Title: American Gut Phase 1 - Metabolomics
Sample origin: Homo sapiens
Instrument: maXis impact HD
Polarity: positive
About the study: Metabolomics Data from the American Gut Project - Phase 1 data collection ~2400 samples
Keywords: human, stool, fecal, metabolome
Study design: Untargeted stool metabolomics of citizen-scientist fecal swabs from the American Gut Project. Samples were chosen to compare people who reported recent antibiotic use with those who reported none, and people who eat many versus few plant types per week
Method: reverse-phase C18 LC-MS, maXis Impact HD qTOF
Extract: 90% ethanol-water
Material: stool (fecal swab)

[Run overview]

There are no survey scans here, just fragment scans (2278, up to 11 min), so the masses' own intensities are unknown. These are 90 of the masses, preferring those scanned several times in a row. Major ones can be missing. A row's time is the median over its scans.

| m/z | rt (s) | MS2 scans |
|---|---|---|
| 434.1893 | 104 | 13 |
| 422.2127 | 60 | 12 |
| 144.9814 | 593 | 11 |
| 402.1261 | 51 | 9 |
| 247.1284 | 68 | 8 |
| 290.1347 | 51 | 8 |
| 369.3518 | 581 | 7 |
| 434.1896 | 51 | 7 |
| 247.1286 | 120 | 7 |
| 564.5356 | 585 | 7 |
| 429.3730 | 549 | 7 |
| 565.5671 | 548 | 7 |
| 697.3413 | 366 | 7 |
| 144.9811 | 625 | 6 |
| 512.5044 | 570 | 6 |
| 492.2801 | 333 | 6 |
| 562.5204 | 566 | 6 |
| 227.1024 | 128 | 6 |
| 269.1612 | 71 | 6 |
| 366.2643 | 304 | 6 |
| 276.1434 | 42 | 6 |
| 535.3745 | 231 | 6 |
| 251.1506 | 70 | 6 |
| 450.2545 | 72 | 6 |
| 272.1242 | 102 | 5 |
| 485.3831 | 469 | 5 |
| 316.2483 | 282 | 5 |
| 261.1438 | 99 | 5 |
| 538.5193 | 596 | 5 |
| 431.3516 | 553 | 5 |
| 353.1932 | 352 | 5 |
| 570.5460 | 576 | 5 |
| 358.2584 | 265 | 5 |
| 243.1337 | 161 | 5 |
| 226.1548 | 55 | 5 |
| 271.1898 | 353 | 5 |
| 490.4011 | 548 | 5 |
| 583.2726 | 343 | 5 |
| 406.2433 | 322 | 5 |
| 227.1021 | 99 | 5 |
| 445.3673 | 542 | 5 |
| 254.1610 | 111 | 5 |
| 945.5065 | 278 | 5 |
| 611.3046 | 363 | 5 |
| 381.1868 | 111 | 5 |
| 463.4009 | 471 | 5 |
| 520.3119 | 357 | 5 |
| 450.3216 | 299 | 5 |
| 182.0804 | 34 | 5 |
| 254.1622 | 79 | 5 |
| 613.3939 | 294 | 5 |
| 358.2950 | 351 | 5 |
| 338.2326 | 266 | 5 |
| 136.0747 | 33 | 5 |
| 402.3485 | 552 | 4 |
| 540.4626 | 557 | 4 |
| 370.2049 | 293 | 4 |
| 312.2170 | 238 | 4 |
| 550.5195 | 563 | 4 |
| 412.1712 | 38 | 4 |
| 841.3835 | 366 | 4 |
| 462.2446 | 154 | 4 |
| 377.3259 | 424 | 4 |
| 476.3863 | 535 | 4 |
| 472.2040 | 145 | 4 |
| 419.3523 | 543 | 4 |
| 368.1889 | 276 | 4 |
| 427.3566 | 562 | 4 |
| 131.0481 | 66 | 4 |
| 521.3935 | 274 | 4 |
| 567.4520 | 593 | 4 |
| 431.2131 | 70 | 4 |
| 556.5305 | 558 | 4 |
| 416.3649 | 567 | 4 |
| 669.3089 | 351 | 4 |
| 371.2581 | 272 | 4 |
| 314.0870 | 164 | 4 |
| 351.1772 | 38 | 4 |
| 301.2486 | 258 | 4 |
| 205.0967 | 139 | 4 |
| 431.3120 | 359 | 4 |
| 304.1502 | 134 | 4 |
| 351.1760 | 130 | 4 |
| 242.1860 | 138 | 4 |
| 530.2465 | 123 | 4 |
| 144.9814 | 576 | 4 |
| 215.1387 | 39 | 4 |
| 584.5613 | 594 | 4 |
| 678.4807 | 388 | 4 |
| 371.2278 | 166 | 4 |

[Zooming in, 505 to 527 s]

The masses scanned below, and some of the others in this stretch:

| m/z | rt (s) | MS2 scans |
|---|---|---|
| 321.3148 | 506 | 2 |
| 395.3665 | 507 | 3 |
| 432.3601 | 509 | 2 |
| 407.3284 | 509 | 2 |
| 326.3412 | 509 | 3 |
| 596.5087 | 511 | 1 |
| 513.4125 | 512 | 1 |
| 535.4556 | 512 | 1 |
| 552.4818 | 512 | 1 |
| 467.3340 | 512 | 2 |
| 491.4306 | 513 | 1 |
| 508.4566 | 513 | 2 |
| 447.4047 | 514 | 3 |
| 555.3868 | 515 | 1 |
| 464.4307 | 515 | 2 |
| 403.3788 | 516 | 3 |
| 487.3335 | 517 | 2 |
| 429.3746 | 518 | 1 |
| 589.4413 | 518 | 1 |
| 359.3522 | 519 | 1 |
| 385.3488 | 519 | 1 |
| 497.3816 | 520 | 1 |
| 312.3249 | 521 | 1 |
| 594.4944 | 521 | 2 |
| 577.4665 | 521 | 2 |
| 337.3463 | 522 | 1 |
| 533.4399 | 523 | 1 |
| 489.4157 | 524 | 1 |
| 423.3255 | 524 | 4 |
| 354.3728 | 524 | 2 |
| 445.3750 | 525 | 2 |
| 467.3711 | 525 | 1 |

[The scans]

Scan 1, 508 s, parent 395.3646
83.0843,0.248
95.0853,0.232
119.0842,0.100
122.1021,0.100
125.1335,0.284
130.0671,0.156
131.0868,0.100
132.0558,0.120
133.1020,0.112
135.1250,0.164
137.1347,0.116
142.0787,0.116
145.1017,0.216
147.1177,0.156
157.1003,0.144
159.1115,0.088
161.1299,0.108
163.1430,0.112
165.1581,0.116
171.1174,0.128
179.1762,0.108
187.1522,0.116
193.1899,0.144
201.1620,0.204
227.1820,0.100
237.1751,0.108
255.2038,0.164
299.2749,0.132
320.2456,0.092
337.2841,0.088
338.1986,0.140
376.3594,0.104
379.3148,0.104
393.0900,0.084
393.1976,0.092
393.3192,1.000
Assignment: Low-mass fragments fit 163.1430 C7H19N2O2+, 157.1003 C12H13+, 119.0842 C9H11+, 95.0853 C7H11+, 83.0843 C6H11+.

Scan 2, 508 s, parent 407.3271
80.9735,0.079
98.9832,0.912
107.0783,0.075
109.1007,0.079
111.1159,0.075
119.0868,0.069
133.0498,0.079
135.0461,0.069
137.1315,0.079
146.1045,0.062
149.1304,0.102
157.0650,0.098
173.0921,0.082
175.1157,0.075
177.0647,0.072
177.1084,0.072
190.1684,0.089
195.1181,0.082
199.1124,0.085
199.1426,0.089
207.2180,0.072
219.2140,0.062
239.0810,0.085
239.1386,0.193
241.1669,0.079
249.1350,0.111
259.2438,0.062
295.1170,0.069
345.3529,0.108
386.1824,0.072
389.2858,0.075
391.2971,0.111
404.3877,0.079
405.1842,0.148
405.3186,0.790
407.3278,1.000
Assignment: Tentative composition C22H48O4P+.

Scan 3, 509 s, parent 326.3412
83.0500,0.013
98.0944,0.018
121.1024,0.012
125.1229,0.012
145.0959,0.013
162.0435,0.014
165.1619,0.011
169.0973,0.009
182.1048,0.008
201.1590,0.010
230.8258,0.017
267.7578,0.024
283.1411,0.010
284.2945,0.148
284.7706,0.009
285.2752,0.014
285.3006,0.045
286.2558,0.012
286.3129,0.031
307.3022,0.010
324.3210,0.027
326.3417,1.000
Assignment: Precursor loses C3H6 to 284.2945. Tentative composition C21H44NO+.

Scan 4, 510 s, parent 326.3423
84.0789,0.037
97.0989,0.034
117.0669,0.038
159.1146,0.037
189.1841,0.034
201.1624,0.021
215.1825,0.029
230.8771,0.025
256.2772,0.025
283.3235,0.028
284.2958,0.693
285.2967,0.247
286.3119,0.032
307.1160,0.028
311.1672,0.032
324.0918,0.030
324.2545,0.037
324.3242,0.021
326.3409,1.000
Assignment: Ion formula C21H44NO+; adduct and structure open. This scan alone may not settle the call.

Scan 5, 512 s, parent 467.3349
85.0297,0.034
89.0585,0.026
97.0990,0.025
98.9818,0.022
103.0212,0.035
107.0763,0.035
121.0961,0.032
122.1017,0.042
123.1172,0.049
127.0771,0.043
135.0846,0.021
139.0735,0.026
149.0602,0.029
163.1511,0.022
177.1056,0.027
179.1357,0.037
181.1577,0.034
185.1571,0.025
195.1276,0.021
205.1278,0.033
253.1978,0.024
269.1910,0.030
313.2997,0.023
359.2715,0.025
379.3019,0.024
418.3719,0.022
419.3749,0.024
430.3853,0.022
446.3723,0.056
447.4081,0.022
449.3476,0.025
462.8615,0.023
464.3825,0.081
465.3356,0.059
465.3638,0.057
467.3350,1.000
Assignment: Tentative composition C25H48NaO6+. This ion alone may not settle the call.

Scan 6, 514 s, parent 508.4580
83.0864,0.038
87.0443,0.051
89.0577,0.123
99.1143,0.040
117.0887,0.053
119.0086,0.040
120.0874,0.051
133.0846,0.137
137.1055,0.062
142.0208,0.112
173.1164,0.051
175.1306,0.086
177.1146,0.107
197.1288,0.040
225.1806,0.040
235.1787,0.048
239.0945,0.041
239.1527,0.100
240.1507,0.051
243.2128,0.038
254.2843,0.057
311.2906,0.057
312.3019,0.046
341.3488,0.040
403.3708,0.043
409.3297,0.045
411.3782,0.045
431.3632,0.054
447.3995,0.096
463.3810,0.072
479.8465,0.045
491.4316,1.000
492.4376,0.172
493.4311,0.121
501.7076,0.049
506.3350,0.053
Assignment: Ion formula C28H62NO6+; adduct and structure open. This scan alone may not settle the call.

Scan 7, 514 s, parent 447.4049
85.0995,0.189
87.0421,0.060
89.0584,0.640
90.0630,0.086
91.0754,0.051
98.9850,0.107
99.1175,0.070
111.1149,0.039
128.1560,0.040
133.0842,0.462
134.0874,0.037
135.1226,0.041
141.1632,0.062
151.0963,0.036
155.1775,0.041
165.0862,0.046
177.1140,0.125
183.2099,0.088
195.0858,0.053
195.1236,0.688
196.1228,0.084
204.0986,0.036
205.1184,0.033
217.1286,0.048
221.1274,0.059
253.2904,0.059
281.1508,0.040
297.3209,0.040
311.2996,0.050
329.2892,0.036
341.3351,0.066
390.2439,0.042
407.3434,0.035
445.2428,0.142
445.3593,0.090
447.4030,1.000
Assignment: C26H55O5+; most likely C26H54O5 as [M+H]+. No structure assigned.

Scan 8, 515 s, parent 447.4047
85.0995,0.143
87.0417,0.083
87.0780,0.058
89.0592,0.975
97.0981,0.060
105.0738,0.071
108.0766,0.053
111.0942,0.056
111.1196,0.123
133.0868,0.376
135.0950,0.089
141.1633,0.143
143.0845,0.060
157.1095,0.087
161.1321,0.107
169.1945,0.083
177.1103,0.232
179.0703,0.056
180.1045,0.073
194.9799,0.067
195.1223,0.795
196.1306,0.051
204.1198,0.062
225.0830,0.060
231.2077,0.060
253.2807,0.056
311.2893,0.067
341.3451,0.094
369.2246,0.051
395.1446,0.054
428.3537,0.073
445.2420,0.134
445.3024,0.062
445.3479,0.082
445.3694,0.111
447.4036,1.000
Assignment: Fragment formulas: 195.1223 C8H19O5+, 141.1633 C10H21+. Tentative composition C26H55O5+.
Chance of each structure for C26H54O5 [M+H]+:
  2-[2-[2-(2-octadecoxyethoxy)ethoxy]ethoxy]ethanol, CCCCCCCCCCCCCCCCCCOCCOCCOCCOCCO: 31%
  other: 69%

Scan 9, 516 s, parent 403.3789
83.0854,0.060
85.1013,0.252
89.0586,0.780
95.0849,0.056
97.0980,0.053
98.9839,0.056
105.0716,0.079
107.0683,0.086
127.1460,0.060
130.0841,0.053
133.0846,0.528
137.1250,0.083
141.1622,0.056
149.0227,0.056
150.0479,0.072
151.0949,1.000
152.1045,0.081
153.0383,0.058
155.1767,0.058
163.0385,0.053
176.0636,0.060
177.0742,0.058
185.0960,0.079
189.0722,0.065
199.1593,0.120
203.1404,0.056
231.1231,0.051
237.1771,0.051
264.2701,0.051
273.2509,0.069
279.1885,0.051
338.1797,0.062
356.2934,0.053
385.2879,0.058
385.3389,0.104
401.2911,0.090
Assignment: Peaks explained: 151.0949 C6H15O4+, 141.1622 C10H21+, 95.0849 C7H11+, 85.1013 C6H13+, 83.0854 C6H11+. C24H51O4+; most likely C24H50O4 as [M+H]+. No structure assigned. Likely class: Organooxygen compounds.
Chance of each structure for C24H50O4 [M+H]+:
  2-[2-(2-octadecoxyethoxy)ethoxy]ethanol, CCCCCCCCCCCCCCCCCCOCCOCCOCCO: 43%
  other: 57%

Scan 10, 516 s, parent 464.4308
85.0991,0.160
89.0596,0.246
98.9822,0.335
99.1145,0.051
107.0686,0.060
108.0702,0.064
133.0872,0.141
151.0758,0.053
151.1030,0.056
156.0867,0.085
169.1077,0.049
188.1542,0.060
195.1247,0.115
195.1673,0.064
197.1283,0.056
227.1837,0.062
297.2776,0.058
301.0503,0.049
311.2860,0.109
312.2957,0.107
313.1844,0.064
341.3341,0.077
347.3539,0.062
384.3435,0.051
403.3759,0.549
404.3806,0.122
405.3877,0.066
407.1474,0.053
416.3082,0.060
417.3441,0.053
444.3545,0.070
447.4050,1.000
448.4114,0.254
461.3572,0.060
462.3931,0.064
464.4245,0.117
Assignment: Comes out with scan 7, and together they fit one molecule, C26H54O5, as [M+H]+ there and [M+NH4]+ here. The ion is then C26H58NO5+.

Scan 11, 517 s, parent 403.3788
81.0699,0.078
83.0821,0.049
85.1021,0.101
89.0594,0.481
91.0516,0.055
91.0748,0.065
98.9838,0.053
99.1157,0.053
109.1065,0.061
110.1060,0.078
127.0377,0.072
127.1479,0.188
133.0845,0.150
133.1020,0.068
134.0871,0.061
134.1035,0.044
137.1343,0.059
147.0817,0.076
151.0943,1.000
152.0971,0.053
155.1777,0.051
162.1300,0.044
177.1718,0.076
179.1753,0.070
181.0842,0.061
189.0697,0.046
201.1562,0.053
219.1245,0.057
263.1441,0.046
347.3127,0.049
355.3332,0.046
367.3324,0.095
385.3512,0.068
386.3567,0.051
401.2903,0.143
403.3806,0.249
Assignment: C24H51O4+; most likely C24H50O4 as [M+H]+. No structure assigned.

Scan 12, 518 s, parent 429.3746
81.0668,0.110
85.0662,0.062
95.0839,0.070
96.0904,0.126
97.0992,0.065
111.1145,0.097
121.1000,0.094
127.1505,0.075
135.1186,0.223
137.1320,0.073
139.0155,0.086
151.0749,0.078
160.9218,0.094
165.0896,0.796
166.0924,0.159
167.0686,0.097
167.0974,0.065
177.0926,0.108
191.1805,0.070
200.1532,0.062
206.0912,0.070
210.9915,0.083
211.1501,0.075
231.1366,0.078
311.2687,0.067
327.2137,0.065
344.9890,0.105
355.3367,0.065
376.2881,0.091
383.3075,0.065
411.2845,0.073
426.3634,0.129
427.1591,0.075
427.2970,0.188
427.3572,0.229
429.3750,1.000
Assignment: Low-mass fragments fit 137.1320 C10H17+, 121.1000 C9H13+. Tentative formulas, best first: C29H49O2+ 0.29.

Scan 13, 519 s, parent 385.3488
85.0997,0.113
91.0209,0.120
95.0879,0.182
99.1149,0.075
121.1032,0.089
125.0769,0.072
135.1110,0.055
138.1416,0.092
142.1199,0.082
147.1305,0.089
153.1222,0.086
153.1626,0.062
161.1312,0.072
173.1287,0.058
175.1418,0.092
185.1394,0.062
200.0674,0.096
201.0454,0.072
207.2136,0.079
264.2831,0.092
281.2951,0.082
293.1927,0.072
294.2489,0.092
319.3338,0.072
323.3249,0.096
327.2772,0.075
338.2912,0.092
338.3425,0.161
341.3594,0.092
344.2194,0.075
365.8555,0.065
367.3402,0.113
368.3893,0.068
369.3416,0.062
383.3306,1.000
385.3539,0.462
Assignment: Low-mass fragments fit 161.1312 C12H17+, 153.1626 C11H21+.

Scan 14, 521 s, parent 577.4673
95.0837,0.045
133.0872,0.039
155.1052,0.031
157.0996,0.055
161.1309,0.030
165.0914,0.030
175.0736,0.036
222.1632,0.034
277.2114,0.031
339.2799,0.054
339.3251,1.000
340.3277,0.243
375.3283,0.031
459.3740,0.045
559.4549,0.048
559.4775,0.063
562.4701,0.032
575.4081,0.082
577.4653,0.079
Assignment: Assigned product ions: 559.4549 C32H63O7+, 339.3251 C22H43O2+, 157.0996 C12H13+. Tentative composition C32H65O8+.
Chance of each structure for C32H64O8 [M+H]+:
  CCCCCCCCCCCCCCCCCC(=O)OCCCCOCCOCCOCCOCCOCCO: 21%
  other: 79%

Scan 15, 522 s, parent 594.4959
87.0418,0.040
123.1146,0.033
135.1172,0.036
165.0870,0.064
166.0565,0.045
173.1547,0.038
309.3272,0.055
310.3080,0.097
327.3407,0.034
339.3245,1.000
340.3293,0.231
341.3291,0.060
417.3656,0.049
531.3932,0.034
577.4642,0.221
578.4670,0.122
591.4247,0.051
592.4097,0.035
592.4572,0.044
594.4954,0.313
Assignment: Tentative composition C32H68NO8+. This ion alone may not settle the call.

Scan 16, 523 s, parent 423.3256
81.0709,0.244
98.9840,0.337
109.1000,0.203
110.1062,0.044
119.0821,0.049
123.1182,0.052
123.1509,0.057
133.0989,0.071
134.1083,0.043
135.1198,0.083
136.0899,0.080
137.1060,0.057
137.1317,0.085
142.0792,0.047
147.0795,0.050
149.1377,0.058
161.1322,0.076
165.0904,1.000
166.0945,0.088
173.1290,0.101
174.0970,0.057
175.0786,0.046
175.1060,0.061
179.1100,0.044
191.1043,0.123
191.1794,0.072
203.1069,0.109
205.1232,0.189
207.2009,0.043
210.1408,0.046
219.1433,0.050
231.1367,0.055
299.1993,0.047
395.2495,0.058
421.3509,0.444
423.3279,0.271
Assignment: Peaks explained: 231.1367 C15H19O2+, 191.1794 C14H23+, 165.0904 C10H13O2+, 161.1322 C12H17+, 137.1317 C10H17+, 109.1000 C8H13+. Tentative composition C29H43O2+.

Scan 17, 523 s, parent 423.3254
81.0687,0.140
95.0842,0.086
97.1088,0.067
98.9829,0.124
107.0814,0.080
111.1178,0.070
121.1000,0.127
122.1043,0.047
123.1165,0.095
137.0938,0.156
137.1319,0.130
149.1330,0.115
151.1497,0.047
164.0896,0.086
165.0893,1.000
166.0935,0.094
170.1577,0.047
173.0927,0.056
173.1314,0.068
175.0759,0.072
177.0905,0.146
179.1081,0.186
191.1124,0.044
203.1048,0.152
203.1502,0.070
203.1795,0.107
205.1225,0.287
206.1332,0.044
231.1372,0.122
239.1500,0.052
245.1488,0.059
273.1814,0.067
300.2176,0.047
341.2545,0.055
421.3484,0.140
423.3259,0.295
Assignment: Assigned ions: 203.1048 C13H15O2+, 177.0905 C11H13O2+, 165.0893 C10H13O2+. Tentative composition C29H43O2+. Likely class: Prenol lipids.
Chance of each structure:
  CC(C)=CCCC(C)=CC=CC(C)=CCCC1(C)CCc2c(C)c(O)c(C)c(C)c2O1 as [M+H]+: 15%
  Vatiquinone, CC(C)=CCCC(C)=CCCC(C)=CCCC(C)(O)CCC1=C(C)C(=O)C(C)=C(C)C1=O as [M+H-H2O]+: 6%
  other: 79%

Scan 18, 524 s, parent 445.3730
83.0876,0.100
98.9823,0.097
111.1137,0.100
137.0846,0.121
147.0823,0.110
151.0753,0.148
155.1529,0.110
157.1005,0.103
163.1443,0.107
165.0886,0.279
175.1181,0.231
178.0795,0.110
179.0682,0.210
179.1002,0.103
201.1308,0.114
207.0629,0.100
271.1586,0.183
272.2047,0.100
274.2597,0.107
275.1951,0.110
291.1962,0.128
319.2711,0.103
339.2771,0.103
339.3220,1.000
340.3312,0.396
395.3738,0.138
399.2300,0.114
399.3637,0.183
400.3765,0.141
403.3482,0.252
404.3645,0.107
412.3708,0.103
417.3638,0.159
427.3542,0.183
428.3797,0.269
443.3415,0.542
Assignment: Low-mass fragments fit 157.1005 C12H13+, 155.1529 C9H19N2+, 151.0753 C9H11O2+.

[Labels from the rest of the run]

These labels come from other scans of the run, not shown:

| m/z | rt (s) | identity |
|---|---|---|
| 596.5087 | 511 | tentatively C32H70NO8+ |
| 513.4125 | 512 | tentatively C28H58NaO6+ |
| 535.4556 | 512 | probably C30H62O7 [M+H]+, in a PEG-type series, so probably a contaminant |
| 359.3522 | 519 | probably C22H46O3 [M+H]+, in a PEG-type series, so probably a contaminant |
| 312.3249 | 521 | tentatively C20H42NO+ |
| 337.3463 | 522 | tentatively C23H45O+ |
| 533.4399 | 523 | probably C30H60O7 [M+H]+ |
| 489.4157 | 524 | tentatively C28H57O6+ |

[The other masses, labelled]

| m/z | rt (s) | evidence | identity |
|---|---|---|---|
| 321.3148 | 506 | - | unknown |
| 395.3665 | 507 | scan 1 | unknown |
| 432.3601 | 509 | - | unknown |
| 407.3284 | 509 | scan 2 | tentatively C22H48O4P+ |
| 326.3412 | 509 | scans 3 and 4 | tentatively C21H44NO+ |
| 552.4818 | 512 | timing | probably [M+NH4]+ of the molecule that gives 535.4556 (C30H62O7), in a PEG-type series, so probably a contaminant |
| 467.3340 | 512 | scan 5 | tentatively C25H48NaO6+ |
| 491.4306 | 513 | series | probably a PEG-type polymer or detergent, in a series with steps of C2H4O |
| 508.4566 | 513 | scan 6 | probably C28H62NO6+ |
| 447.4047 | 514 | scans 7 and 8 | probably C26H54O5 [M+H]+, in a PEG-type series, so probably a contaminant |
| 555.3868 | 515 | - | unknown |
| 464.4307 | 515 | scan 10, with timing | probably [M+NH4]+ of the molecule that gives 447.4047 (C26H54O5), in a PEG-type series, so probably a contaminant |
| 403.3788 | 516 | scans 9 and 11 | probably C24H50O4 [M+H]+, in a PEG-type series, so probably a contaminant |
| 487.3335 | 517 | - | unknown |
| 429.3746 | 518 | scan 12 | unknown |
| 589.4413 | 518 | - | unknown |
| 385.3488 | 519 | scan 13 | unknown |
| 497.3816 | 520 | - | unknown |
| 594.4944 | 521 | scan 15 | tentatively C32H68NO8+ |
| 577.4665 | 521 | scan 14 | tentatively C32H65O8+ |
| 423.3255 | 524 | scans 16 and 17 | tentatively C29H43O2+ |
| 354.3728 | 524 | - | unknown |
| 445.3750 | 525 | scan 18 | unknown |
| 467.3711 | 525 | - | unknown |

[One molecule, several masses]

- At 512 s, 2 masses probably come from one molecule, C30H62O7, in a PEG-type series, so probably a contaminant: 535.4556 [M+H]+ and 552.4818 [M+NH4]+.
- At 514 s, 2 masses probably come from one molecule, C26H54O5, in a PEG-type series, so probably a contaminant: 447.4047 [M+H]+ and 464.4307 [M+NH4]+.